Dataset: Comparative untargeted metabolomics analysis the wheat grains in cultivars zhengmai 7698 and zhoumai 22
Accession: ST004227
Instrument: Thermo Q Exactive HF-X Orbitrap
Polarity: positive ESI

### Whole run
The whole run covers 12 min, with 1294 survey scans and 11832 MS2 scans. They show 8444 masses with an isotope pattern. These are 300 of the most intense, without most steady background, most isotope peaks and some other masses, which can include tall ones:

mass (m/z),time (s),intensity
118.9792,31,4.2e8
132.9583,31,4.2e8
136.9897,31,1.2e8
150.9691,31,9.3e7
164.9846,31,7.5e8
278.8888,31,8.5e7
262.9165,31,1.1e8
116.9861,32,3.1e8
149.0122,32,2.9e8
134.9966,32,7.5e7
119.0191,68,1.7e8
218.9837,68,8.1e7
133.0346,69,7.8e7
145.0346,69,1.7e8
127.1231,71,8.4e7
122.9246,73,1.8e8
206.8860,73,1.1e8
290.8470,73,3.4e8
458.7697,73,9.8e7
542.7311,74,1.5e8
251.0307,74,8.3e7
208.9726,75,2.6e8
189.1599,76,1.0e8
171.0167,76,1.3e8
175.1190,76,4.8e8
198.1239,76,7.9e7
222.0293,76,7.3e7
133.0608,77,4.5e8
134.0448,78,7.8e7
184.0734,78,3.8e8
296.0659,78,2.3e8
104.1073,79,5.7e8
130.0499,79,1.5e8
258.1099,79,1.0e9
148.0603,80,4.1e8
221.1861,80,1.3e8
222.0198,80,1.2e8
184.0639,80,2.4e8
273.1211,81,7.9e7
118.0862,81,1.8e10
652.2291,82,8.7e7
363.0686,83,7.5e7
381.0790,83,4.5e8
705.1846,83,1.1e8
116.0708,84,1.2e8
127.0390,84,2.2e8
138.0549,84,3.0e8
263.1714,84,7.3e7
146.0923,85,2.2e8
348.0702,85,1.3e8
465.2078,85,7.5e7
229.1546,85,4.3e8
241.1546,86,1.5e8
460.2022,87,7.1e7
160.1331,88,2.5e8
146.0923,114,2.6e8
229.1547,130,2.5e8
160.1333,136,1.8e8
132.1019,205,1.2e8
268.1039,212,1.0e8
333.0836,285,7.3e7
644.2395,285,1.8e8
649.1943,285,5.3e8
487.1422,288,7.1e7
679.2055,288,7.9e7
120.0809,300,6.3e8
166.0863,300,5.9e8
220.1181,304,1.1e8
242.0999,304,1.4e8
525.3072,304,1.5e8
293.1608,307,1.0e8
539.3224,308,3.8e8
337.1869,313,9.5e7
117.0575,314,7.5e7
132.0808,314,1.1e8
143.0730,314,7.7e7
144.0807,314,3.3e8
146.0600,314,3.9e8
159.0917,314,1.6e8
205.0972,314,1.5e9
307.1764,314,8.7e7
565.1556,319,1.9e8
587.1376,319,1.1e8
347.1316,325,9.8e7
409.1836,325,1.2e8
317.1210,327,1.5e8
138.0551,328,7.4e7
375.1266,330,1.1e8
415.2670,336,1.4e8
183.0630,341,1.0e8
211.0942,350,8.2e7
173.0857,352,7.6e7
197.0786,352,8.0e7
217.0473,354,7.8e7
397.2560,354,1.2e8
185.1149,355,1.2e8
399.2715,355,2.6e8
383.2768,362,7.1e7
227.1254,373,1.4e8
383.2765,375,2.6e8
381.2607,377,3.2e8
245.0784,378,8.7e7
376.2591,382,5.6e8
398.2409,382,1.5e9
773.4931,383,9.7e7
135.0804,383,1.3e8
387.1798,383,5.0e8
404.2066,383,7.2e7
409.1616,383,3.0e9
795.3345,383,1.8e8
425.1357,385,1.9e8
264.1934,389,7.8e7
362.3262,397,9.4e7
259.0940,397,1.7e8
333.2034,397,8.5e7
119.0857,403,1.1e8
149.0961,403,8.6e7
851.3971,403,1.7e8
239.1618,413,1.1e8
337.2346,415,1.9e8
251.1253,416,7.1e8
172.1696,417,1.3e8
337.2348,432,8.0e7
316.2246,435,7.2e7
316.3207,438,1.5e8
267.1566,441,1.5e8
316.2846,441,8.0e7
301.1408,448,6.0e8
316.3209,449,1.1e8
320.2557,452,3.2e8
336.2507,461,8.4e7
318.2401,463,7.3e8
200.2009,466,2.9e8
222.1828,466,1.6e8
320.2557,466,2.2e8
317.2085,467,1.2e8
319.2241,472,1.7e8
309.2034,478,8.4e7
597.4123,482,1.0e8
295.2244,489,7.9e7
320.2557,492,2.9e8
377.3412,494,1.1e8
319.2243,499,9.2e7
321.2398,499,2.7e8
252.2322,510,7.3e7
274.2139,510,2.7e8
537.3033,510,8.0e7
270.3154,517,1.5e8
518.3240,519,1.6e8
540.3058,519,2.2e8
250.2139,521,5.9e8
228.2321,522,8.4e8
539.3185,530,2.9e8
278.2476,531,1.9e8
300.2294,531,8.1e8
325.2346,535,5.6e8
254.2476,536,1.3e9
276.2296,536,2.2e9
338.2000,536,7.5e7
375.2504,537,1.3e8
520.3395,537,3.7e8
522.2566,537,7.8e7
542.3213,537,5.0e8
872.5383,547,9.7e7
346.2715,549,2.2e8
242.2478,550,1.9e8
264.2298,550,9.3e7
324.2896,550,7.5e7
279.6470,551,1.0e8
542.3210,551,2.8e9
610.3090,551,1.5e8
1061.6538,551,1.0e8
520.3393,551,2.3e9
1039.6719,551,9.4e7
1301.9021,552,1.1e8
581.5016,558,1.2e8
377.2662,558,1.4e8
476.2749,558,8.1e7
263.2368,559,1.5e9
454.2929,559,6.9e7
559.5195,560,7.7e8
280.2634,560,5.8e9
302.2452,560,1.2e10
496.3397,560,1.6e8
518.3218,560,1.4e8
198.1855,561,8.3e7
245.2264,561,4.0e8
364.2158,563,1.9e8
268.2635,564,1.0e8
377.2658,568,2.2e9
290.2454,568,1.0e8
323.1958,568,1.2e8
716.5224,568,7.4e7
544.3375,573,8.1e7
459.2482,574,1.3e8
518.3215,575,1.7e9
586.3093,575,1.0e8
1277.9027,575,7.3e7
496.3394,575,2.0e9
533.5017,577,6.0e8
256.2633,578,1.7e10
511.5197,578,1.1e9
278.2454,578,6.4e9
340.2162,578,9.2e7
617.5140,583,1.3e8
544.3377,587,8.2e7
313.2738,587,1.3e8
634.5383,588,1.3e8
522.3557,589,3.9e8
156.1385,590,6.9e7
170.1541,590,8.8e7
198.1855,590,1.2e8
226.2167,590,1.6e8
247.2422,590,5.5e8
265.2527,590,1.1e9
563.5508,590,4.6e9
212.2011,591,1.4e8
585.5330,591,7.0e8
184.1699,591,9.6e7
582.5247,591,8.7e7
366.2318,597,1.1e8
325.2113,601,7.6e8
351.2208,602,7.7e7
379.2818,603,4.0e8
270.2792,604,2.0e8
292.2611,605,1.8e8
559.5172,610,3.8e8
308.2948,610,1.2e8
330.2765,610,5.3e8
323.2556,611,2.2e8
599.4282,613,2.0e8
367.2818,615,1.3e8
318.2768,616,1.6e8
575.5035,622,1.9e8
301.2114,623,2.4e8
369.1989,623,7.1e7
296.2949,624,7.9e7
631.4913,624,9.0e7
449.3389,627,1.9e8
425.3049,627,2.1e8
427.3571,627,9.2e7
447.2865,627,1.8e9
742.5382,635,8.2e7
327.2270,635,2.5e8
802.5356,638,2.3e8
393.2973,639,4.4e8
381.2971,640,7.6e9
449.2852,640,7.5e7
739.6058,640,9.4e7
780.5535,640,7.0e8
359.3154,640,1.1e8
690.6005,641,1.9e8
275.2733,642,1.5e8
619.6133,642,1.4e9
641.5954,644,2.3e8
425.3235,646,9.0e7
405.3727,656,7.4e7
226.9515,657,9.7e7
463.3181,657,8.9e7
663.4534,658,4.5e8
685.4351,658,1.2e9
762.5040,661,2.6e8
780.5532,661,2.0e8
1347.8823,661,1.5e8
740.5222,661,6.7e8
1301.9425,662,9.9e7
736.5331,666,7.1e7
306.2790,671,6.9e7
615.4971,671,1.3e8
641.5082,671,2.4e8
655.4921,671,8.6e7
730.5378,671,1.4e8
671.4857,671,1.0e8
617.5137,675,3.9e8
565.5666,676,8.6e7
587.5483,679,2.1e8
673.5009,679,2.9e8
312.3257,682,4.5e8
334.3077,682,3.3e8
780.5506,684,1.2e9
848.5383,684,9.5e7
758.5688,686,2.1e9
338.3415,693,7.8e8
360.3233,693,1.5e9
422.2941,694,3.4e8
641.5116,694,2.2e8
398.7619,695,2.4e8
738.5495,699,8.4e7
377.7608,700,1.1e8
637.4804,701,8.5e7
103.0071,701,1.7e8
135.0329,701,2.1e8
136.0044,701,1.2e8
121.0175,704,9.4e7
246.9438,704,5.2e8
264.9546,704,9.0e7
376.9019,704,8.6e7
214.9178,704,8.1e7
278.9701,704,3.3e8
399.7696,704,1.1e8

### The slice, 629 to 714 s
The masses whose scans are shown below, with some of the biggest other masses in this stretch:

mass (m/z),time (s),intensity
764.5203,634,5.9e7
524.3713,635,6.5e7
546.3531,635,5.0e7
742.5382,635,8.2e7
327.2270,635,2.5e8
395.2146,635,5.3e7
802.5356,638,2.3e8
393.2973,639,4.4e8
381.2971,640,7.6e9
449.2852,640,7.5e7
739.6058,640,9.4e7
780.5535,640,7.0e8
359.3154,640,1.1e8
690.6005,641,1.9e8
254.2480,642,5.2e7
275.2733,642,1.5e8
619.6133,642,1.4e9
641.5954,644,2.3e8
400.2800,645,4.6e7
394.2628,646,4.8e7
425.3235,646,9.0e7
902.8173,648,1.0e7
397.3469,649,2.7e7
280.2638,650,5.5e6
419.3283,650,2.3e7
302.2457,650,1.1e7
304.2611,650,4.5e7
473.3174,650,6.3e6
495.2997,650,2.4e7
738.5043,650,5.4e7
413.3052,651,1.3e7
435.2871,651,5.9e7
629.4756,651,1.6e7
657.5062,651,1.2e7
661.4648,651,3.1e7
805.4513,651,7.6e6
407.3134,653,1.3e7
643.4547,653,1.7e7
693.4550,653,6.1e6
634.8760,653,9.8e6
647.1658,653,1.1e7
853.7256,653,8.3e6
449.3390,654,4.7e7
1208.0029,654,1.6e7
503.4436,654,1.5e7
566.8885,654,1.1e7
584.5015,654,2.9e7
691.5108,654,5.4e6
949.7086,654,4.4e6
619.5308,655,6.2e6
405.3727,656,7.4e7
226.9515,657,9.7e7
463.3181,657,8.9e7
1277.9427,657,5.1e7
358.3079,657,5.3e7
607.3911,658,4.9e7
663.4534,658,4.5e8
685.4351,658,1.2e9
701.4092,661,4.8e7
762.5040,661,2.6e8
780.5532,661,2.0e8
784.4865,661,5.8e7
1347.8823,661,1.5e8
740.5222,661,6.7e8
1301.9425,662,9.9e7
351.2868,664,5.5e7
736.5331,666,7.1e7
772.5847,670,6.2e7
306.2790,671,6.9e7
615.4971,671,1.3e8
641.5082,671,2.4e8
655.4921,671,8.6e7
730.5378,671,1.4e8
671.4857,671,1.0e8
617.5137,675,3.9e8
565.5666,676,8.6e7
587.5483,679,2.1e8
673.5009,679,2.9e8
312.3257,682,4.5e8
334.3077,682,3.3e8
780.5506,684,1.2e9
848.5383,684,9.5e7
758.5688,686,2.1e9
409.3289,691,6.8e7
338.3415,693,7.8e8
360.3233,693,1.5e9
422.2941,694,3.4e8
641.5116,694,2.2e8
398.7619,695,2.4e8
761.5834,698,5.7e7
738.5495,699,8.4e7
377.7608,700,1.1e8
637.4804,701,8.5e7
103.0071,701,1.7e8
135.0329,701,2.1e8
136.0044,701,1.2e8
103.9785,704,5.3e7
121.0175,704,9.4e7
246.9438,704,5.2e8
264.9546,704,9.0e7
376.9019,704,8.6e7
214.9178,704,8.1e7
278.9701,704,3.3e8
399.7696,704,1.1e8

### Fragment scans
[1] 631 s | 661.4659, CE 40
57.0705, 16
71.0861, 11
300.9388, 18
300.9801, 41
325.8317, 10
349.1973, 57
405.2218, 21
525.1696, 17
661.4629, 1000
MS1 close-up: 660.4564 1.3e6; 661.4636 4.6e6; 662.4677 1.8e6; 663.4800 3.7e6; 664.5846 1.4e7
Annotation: Small ions: 71.0861 C5H11+, 57.0705 C4H9+. No confident formula. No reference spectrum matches.

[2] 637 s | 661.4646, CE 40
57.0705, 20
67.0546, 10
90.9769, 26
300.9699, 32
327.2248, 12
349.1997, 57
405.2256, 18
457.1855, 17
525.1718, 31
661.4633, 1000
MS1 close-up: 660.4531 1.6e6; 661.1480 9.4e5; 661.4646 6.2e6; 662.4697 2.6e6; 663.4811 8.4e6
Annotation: Likely formula C37H66O8 ([M+Na]+, ion C37H66NaO8+). (p = 0.94).
Possible structures for C37H66O8 [M+Na]+ (probability): 16% CCCCCCCCCCCCCCCC(=O)OCC(O)COC(=O)CC=CCC1C(O)CC(O)C1C=CC(O)CCCCC; 10% CCCCCCCCCCCCCCCC(=O)OC(CO)COC(=O)CC=CCC1C(O)CC(O)C1C=CC(O)CCCCC; 8% CCCCCC(O)C=CC1C(O)CC(O)C1CC=CCC(=O)OCC(O)COC(=O)CCCCCCCCCCCCC(C)C; 8% CCCCCCCCCCCCCCCC(=O)OCC(CO)OC(=O)CC=CCC1C(O)CC(O)C1C=CC(O)CCCCC; 6% CCCCCC(O)C=CC1C(O)CC(O)C1CC=CCC(=O)OCC(CO)OC(=O)CCCCCCCCCCCCC(C)C; 52% something else
Fragment ions: m/z 661.4633 C37H66NaO8+ (precursor); m/z 405.2256 C21H34NaO6+; m/z 349.1997 C18H30NaO5+; m/z 67.0546 C5H7+; m/z 57.0705 C4H9+

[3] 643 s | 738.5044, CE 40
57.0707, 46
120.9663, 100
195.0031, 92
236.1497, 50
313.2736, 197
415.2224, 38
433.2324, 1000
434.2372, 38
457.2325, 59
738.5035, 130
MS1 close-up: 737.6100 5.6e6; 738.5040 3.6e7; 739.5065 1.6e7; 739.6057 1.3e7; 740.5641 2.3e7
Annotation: Likely LNAPE 16:0/N-18:2, CCCCCC=CCC=CCCCCCCCC(=O)NCCOP(=O)(O)OCC(O)COC(=O)CCCCCCCCCCCCCCC or a close isomer (C39H74NO8P, [M+Na]+). (p = 0.76). Likely class: Glycerophospholipids.
Fragment ions: m/z 738.5035 C39H74NNaO8P+ (precursor); m/z 457.2325 C21H39NaO7P+; m/z 433.2324 C19H39NaO7P+; m/z 313.2736 C19H37O3+; m/z 236.1497 C10H22NO5+; m/z 195.0031 C3H9NaO6P+; m/z 57.0707 C4H9+

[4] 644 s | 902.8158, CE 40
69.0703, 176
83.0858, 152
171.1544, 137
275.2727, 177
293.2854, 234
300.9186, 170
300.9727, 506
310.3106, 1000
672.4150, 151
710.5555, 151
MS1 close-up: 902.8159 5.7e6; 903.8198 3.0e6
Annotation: Composition C57H108NO6+; not identified further. (p = 0.91).
Fragment ions: m/z 310.3106 C20H40NO+; m/z 293.2854 C20H37O+; m/z 83.0858 C6H11+; m/z 69.0703 C5H9+

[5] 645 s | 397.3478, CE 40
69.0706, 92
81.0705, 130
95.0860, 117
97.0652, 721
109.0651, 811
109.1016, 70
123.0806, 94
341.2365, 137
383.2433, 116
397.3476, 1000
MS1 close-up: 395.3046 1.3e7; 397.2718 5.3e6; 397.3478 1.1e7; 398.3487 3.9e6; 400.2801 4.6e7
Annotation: Likely formula C28H44O ([M+H]+, ion C28H45O+). (p = 0.95).
Fragment ions: m/z 397.3476 C28H45O+ (precursor); m/z 123.0806 C8H11O+; m/z 109.1016 C8H13+; m/z 109.0651 C7H9O+; m/z 97.0652 C6H9O+; m/z 95.0860 C7H11+; m/z 81.0705 C6H9+; m/z 69.0706 C5H9+

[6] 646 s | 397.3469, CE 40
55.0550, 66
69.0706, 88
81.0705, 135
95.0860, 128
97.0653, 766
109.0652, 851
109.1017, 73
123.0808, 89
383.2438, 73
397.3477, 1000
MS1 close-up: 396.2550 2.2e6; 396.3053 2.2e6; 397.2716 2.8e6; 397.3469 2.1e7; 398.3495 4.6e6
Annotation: Likely formula C28H44O ([M+H]+, ion C28H45O+). (p = 0.96).
Fragment ions: m/z 397.3477 C28H45O+ (precursor); m/z 123.0808 C8H11O+; m/z 109.1017 C8H13+; m/z 109.0652 C7H9O+; m/z 97.0653 C6H9O+; m/z 95.0860 C7H11+; m/z 81.0705 C6H9+; m/z 69.0706 C5H9+; m/z 55.0550 C4H7+

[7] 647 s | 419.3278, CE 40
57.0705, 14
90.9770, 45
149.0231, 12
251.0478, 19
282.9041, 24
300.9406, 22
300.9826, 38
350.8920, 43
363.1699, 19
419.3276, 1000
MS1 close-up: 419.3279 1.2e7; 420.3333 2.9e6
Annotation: Comes out with scan 5, and the two masses fit one molecule, C28H44O, as [M+H]+ there and [M+Na]+ here. From this scan alone: Small ions: 57.0705 C4H9+. No confident formula. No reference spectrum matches.

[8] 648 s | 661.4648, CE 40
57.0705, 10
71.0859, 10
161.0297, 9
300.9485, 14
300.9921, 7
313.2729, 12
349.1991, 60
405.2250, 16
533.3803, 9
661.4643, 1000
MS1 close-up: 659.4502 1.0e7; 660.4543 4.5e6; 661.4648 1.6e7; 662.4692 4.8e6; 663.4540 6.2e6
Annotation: Likely formula C37H66O8 ([M+Na]+, ion C37H66NaO8+). (p = 0.96).
Possible structures for C37H66O8 [M+Na]+ (probability): 7% CCCCCCCCCCCCCCCC(=O)OCC(O)COC(=O)CC=CCC1C(O)CC(O)C1C=CC(O)CCCCC; 6% CCCCCC(O)C=CC1C(O)CC(O)C1CC=CCC(=O)OCC(O)COC(=O)CCCCCCCCCCCCC(C)C; 87% something else
Fragment ions: m/z 661.4643 C37H66NaO8+ (precursor); m/z 405.2250 C21H34NaO6+; m/z 349.1991 C18H30NaO5+; m/z 71.0859 C5H11+; m/z 57.0705 C4H9+

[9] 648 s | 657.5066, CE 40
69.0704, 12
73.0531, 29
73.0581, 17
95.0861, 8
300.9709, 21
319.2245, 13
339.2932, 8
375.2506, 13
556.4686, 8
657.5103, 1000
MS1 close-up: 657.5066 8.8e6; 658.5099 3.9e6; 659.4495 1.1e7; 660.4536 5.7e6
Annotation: Ion formula probably C39H70NaO6+.

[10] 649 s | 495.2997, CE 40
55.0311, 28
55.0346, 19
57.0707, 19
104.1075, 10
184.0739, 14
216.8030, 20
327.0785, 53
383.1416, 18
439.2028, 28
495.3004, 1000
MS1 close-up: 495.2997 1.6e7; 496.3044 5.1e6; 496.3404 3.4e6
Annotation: Composition C29H45NaO3P+; not identified further. This ion alone may not settle the call.

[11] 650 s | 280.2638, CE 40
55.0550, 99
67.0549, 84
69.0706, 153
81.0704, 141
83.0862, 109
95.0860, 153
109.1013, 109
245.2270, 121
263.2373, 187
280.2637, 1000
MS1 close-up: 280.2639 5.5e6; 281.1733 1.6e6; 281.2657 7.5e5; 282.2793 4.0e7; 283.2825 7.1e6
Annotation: Composition C18H34NO+; not identified further. (p = 1.00).
Fragment ions: m/z 280.2637 C18H34NO+ (precursor); m/z 263.2373 C18H31O+; m/z 245.2270 C18H29+; m/z 109.1013 C8H13+; m/z 95.0860 C7H11+; m/z 83.0862 C6H11+; m/z 81.0704 C6H9+; m/z 69.0706 C5H9+; m/z 67.0549 C5H7+; m/z 55.0550 C4H7+

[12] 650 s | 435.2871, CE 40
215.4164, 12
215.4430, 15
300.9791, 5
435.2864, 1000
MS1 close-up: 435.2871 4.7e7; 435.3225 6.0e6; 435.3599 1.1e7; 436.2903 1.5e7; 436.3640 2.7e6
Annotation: Composition C27H40NaO3+; not identified further. This ion alone may not settle the call.

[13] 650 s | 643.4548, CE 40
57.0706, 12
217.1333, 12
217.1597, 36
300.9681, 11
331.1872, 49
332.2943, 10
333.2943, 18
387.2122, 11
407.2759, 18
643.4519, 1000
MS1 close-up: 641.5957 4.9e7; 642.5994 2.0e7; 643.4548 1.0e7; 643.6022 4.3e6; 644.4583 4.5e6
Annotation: Small ions: 57.0706 C4H9+. No confident formula. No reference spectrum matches.

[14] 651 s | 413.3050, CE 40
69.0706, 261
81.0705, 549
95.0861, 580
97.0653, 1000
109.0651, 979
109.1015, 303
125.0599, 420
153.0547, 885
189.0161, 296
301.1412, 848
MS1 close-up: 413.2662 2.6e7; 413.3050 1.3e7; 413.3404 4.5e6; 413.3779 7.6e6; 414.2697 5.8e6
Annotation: Likely formula C27H40O3 ([M+H]+, ion C27H41O3+). (p = 0.75) The spectrum may be mixed.
Possible structures for C27H40O3 [M+H]+ (probability): 8% Testosterone cypionate, CC12CCC(=O)C=C1CCC1C2CCC2(C)C(OC(=O)CCC3CCCC3)CCC12; 4% CC(=CCCC(C)C1CCC2C3CCC4=CC(=O)CCC4(C)C3CCC12C)C(=O)O; 88% something else
Fragment ions: m/z 153.0547 C8H9O3+; m/z 125.0599 C7H9O2+; m/z 109.1015 C8H13+; m/z 109.0651 C7H9O+; m/z 97.0653 C6H9O+; m/z 95.0861 C7H11+; m/z 81.0705 C6H9+; m/z 69.0706 C5H9+

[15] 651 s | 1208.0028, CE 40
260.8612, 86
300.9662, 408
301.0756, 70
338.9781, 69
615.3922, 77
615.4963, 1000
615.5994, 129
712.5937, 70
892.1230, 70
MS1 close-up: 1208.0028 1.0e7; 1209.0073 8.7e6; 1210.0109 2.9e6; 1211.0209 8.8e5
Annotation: Ion formula probably C74H136NaO10+. This ion alone may not settle the call. Much of the strong signal is not assigned to this ion.

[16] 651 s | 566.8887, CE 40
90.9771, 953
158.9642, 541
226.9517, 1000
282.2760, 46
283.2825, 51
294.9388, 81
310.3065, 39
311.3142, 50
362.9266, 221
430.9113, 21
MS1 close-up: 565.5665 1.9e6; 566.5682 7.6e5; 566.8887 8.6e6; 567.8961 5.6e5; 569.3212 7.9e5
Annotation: Likely salt cluster ion. (p = 0.80)

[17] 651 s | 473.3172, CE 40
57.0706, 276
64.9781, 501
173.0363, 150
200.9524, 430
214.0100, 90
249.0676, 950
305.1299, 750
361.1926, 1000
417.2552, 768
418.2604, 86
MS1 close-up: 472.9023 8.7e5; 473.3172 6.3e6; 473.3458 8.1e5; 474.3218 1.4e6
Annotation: Likely formula C29H45O3P ([M+H]+, ion C29H46O3P+). (p = 0.89).
Possible structures for C29H45O3P [M+H]+ (probability): 25% CC(C)(C)c1ccc(OP(C)(=O)Oc2ccc(C(C)(C)C)cc2C(C)(C)C)c(C(C)(C)C)c1; 14% bis(2,4-ditert-butylphenyl) methyl phosphite, COP(Oc1ccc(C(C)(C)C)cc1C(C)(C)C)Oc1ccc(C(C)(C)C)cc1C(C)(C)C; 11% Cc1cc(C(C)(C)C)c(OP(O)Oc2ccc(C(C)(C)C)cc2C(C)(C)C)c(C(C)(C)C)c1; 50% something else
Fragment ions: m/z 417.2552 C25H38O3P+; m/z 361.1926 C21H30O3P+; m/z 305.1299 C17H22O3P+; m/z 249.0676 C13H14O3P+; m/z 173.0363 C7H10O3P+; m/z 57.0706 C4H9+

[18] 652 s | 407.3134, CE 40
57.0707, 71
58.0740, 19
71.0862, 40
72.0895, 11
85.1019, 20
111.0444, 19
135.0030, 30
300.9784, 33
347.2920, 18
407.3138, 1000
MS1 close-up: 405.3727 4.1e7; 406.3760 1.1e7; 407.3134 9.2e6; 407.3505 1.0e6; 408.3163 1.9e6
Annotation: Precursor loses C2H4O2 to 347.2920. Small ions: 111.0444 C6H7O2+, 85.1019 C6H13+, 71.0862 C5H11+, 57.0707 C4H9+. No confident formula. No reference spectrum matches.

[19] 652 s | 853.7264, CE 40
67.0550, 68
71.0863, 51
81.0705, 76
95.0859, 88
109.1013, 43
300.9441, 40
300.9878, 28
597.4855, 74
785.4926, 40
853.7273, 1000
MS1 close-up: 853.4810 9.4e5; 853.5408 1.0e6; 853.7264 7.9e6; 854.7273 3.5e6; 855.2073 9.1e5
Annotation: Small ions: 109.1013 C8H13+, 95.0859 C7H11+, 81.0705 C6H9+, 71.0863 C5H11+, 67.0550 C5H7+. No confident formula. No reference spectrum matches.

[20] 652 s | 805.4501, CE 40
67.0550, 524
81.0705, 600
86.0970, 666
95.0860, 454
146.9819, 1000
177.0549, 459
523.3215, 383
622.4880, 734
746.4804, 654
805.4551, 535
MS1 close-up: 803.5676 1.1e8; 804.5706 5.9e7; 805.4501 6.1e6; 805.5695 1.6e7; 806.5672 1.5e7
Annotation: Small ions: 95.0860 C7H11+, 86.0970 C5H12N+, 81.0705 C6H9+, 67.0550 C5H7+. Possible markers: 86.0970 (leucine or isoleucine immonium). No confident formula. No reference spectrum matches. The spectrum may be mixed.

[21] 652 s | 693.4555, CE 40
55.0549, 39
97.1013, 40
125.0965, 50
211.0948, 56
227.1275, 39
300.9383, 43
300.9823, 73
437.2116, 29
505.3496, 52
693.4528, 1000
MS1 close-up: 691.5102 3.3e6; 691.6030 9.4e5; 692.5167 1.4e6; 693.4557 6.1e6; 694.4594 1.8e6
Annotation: Ion formula probably C37H66NaO10+. (p = 0.69).
Fragment ions: m/z 693.4528 C37H66NaO10+ (precursor); m/z 505.3496 C28H50NaO6+; m/z 227.1275 C12H19O4+; m/z 211.0948 C9H16NaO4+; m/z 125.0965 C8H13O+; m/z 97.1013 C7H13+; m/z 55.0549 C4H7+

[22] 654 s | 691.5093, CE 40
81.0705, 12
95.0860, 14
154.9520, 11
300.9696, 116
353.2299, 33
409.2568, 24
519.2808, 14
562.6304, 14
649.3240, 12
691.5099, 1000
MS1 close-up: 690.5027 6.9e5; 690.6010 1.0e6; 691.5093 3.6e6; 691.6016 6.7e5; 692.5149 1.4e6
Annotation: Small ions: 95.0860 C7H11+, 81.0705 C6H9+. No confident formula. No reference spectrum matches.

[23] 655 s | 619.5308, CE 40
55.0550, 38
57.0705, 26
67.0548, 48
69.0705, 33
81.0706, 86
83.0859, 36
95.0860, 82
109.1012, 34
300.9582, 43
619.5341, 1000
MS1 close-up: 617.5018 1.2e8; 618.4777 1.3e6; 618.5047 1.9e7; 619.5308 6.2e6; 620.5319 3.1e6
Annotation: Likely formula C39H70O5 ([M+H]+, ion C39H71O5+). (p = 0.79).
Fragment ions: m/z 619.5341 C39H71O5+ (precursor); m/z 109.1012 C8H13+; m/z 95.0860 C7H11+; m/z 83.0859 C6H11+; m/z 81.0706 C6H9+; m/z 69.0705 C5H9+; m/z 67.0548 C5H7+; m/z 57.0705 C4H9+; m/z 55.0550 C4H7+

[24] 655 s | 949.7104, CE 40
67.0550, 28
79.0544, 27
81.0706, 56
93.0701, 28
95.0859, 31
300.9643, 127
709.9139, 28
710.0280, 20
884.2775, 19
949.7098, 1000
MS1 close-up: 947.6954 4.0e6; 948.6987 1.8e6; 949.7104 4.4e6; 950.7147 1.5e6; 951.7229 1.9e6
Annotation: Small ions: 95.0859 C7H11+, 93.0701 C7H9+, 81.0706 C6H9+, 79.0544 C6H7+, 67.0550 C5H7+. No confident formula. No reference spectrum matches.

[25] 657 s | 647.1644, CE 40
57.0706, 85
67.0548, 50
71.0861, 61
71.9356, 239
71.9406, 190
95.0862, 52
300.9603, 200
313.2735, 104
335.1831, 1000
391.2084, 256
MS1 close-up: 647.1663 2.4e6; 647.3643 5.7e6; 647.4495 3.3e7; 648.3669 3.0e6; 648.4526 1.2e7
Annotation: Small ions: 95.0862 C7H11+, 71.0861 C5H11+, 67.0548 C5H7+, 57.0706 C4H9+. Ranked ion formulas (unconfirmed): C30H32ClN2O12+, score 0.21. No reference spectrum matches. The spectrum may be mixed.

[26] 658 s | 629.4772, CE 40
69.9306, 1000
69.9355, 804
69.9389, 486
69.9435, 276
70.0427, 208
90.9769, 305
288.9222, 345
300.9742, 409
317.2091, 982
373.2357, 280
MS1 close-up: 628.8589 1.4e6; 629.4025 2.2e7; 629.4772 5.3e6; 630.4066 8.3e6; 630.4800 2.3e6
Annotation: Composition C37H66NaO6+; not identified further. A better scan would help confirm this. The spectrum may be mixed.

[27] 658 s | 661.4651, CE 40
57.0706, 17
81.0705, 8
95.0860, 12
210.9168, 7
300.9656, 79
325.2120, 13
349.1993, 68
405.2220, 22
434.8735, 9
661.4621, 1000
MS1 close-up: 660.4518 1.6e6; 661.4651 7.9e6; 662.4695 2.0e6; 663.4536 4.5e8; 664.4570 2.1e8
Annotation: Small ions: 95.0860 C7H11+, 81.0705 C6H9+, 57.0706 C4H9+. No confident formula. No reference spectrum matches.

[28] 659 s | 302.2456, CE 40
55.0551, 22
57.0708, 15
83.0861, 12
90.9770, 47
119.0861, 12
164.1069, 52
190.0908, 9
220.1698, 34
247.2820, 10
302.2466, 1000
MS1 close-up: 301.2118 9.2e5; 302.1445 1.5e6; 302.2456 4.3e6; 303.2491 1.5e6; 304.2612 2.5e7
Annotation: Composition C18H33NNaO+; not identified further. This ion alone may not settle the call.

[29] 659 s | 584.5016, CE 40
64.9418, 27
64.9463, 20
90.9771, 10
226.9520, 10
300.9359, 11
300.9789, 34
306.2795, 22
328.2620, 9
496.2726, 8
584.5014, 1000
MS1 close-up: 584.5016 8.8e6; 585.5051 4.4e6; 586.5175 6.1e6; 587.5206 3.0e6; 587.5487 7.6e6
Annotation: Likely inorganic or metal-containing ion. A better scan would help confirm this. (p = 0.78)

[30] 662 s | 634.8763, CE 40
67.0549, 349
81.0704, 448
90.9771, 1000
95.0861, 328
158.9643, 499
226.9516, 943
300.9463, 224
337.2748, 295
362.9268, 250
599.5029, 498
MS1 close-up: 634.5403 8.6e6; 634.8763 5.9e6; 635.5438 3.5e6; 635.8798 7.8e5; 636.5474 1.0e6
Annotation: Likely salt cluster ion. A better scan would help confirm this. (p = 0.78) The spectrum may be mixed.

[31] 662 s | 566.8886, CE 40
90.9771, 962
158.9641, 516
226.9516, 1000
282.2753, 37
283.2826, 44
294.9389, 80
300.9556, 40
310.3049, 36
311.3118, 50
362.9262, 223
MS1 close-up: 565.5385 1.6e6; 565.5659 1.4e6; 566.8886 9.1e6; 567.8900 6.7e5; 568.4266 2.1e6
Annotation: Likely salt cluster ion. (p = 0.80)

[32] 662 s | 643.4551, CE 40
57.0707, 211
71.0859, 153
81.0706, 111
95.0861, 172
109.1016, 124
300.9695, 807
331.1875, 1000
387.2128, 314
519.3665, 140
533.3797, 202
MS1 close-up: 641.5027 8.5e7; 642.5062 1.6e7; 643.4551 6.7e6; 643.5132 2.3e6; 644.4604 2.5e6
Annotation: Ion formula probably C37H64NaO7+. This ion alone may not settle the call.

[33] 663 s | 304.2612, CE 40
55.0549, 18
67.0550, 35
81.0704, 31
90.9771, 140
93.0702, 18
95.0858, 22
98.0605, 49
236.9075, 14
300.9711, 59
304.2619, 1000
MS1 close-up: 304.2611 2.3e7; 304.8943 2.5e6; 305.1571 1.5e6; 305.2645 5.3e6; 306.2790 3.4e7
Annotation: Ion formula probably C18H35NNaO+. May be an in-source fragment.

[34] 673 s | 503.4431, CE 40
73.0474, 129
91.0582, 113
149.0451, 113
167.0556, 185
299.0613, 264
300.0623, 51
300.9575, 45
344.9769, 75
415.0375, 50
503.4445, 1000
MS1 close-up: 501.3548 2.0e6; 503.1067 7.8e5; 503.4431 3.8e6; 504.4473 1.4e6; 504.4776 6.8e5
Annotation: Likely siloxane background ion. (p = 0.95)

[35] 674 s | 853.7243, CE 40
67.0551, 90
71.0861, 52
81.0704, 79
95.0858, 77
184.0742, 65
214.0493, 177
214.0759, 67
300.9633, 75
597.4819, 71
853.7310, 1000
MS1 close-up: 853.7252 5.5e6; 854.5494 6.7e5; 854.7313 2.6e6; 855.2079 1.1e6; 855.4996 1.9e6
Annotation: Small ions: 95.0858 C7H11+, 81.0704 C6H9+, 71.0861 C5H11+, 67.0551 C5H7+. No confident formula. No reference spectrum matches.

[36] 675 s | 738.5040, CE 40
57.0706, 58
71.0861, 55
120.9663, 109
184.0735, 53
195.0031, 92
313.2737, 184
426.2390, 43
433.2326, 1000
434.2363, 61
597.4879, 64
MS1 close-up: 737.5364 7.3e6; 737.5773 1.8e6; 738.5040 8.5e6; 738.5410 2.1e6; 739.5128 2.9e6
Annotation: Ion formula probably C39H74NNaO8P+. (p = 0.80).
Fragment ions: m/z 433.2326 C19H39NaO7P+; m/z 426.2390 C20H38NNaO5P+; m/z 313.2737 C19H37O3+; m/z 195.0031 C3H9NaO6P+; m/z 71.0861 C5H11+; m/z 57.0706 C4H9+

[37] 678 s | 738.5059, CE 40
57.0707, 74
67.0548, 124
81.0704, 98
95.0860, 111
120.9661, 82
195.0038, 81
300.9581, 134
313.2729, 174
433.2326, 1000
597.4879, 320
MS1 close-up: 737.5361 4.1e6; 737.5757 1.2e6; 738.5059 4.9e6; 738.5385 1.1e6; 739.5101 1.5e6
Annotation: Ion formula probably C39H74NNaO8P+. (p = 0.80).
Fragment ions: m/z 433.2326 C19H39NaO7P+; m/z 195.0038 C3H9NaO6P+; m/z 95.0860 C7H11+; m/z 81.0704 C6H9+; m/z 67.0548 C5H7+; m/z 57.0707 C4H9+

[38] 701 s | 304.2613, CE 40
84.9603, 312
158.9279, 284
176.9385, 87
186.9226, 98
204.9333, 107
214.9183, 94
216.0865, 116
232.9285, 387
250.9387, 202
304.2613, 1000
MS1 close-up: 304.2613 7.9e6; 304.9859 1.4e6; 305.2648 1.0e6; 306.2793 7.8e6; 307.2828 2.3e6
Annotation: Ion formula probably C18H35NNaO+. This ion alone may not settle the call. Much of the strong signal is not assigned to this ion.

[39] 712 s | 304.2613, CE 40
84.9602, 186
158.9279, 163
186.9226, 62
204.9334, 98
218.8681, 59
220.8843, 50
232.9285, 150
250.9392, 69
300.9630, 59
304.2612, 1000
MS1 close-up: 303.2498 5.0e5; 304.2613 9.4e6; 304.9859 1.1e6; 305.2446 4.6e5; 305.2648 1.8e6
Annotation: Ion formula probably C18H35NNaO+. This ion alone may not settle the call.

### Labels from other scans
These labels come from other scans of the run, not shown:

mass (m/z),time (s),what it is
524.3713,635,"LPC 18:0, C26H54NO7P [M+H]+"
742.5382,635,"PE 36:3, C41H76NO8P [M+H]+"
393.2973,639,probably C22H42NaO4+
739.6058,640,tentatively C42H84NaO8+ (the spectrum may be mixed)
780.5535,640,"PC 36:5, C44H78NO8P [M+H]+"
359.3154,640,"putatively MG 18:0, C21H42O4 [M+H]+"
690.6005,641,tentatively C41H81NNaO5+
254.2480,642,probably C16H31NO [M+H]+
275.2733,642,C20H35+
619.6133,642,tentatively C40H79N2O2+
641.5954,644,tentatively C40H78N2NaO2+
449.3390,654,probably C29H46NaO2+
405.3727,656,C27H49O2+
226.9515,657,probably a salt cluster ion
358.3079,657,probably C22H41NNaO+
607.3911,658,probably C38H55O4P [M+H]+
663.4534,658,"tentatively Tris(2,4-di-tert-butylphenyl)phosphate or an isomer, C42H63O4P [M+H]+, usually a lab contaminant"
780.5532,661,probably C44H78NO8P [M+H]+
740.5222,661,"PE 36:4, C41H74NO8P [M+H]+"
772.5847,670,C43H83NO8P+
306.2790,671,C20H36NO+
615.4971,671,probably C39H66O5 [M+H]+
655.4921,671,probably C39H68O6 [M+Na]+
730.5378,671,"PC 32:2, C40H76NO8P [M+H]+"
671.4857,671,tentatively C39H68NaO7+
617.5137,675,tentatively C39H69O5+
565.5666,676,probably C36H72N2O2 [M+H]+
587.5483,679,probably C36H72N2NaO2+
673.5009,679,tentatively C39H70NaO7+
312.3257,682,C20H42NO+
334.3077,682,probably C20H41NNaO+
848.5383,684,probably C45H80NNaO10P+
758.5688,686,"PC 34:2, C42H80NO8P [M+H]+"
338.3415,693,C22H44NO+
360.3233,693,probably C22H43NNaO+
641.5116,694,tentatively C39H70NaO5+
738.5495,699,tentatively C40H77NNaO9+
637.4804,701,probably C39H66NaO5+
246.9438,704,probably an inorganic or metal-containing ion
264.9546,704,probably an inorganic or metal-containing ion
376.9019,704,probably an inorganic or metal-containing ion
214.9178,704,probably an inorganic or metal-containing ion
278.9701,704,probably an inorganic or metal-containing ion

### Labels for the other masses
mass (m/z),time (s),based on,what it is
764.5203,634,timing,probably [M+Na]+ of the molecule that gives 742.5382 (PE 36:3)
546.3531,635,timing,probably [M+Na]+ of the molecule that gives 524.3713 (LPC 18:0)
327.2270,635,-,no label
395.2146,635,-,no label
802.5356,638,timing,probably [M+Na]+ of the molecule that gives 780.5535 (PC 36:5)
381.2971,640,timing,probably [M+Na]+ of the molecule that gives 359.3154 (putatively MG 18:0)
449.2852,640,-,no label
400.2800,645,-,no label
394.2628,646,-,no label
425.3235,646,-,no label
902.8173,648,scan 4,C57H108NO6+
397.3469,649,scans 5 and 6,probably C28H44O [M+H]+
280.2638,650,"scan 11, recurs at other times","C18H34NO+ (perhaps background, or a peak's tail)"
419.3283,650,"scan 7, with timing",probably [M+Na]+ of the molecule that gives 397.3469 (C28H44O)
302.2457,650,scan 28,probably C18H33NNaO+
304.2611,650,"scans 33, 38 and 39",tentatively C18H35NNaO+
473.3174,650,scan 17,probably C29H45O3P [M+H]+
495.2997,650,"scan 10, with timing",probably [M+Na]+ of the molecule that gives 473.3174 (C29H45O3P)
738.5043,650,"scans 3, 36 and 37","likely LNAPE 16:0/N-18:2 or an isomer, C39H74NO8P [M+Na]+"
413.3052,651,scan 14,probably C27H40O3 [M+H]+ (the spectrum may be mixed)
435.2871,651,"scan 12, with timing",probably [M+Na]+ of the molecule that gives 413.3052 (C27H40O3)
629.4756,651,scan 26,probably C37H66NaO6+ (the spectrum may be mixed)
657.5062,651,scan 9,tentatively C39H70NaO6+
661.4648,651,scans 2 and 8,probably C37H66O8 [M+Na]+
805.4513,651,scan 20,no label
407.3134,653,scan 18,no label
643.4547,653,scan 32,tentatively C37H64NaO7+
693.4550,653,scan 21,tentatively C37H66NaO10+
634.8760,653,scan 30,probably a salt cluster ion
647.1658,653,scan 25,no label
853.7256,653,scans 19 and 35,no label
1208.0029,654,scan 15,tentatively C74H136NaO10+ (the spectrum may be mixed)
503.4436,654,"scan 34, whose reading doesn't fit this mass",no label
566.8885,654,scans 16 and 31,probably a salt cluster ion
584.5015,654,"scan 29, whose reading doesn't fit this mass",no label
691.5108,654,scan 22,no label
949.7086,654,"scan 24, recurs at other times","no label (perhaps background, or a peak's tail)"
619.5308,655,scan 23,probably C39H70O5 [M+H]+
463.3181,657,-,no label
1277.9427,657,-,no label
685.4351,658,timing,"probably [M+Na]+ of the molecule that gives 663.4534 (tentatively Tris(2,4-di-tert-butylphenyl)phosphate or an isomer), usually a lab contaminant"
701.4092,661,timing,"probably [M+K]+ of the molecule that gives 663.4534 (tentatively Tris(2,4-di-tert-butylphenyl)phosphate or an isomer), usually a lab contaminant"
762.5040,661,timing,probably [M+Na]+ of the molecule that gives 740.5222 (PE 36:4)
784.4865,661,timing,probably [M+2Na-H]+ of the molecule that gives 740.5222 (PE 36:4)
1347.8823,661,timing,"probably [2M+Na]+ of the molecule that gives 663.4534 (tentatively Tris(2,4-di-tert-butylphenyl)phosphate or an isomer), usually a lab contaminant"
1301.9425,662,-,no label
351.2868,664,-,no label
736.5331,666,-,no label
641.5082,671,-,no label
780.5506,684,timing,probably [M+Na]+ of the molecule that gives 758.5688 (PC 34:2)
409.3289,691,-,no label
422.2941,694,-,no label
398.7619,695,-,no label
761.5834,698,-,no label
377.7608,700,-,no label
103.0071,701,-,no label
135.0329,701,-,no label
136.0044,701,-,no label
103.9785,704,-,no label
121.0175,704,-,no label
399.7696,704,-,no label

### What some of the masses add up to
- At 635 s, 2 masses probably come from one molecule, PE 36:3 (C41H76NO8P): 742.5382 [M+H]+ and 764.5203 [M+Na]+.
- At 635 s, 2 masses probably come from one molecule, LPC 18:0 (C26H54NO7P): 524.3713 [M+H]+ and 546.3531 [M+Na]+.
- At 640 s, 2 masses probably come from one molecule, PC 36:5 (C44H78NO8P): 780.5535 [M+H]+ and 802.5356 [M+Na]+.
- At 640 s, 2 masses probably come from one molecule, putatively MG 18:0 (C21H42O4): 359.3154 [M+H]+ and 381.2971 [M+Na]+.
- At 649 s, 2 masses probably come from one molecule, C28H44O: 397.3469 [M+H]+ and 419.3283 [M+Na]+.
- At 650 s, 2 masses probably come from one molecule, C29H45O3P: 473.3174 [M+H]+ and 495.2997 [M+Na]+.
- At 651 s, 2 masses probably come from one molecule, C27H40O3: 413.3052 [M+H]+ and 435.2871 [M+Na]+.
- At 658 s, 4 masses probably come from one molecule, tentatively Tris(2,4-di-tert-butylphenyl)phosphate or an isomer (C42H63O4P), usually a lab contaminant: 663.4534 [M+H]+, 685.4351 [M+Na]+, 701.4092 [M+K]+ and 1347.8823 [2M+Na]+.
- At 661 s, 3 masses probably come from one molecule, PE 36:4 (C41H74NO8P): 740.5222 [M+H]+, 762.5040 [M+Na]+ and 784.4865 [M+2Na-H]+.
- At 686 s, 2 masses probably come from one molecule, PC 34:2 (C42H80NO8P): 758.5688 [M+H]+ and 780.5506 [M+Na]+.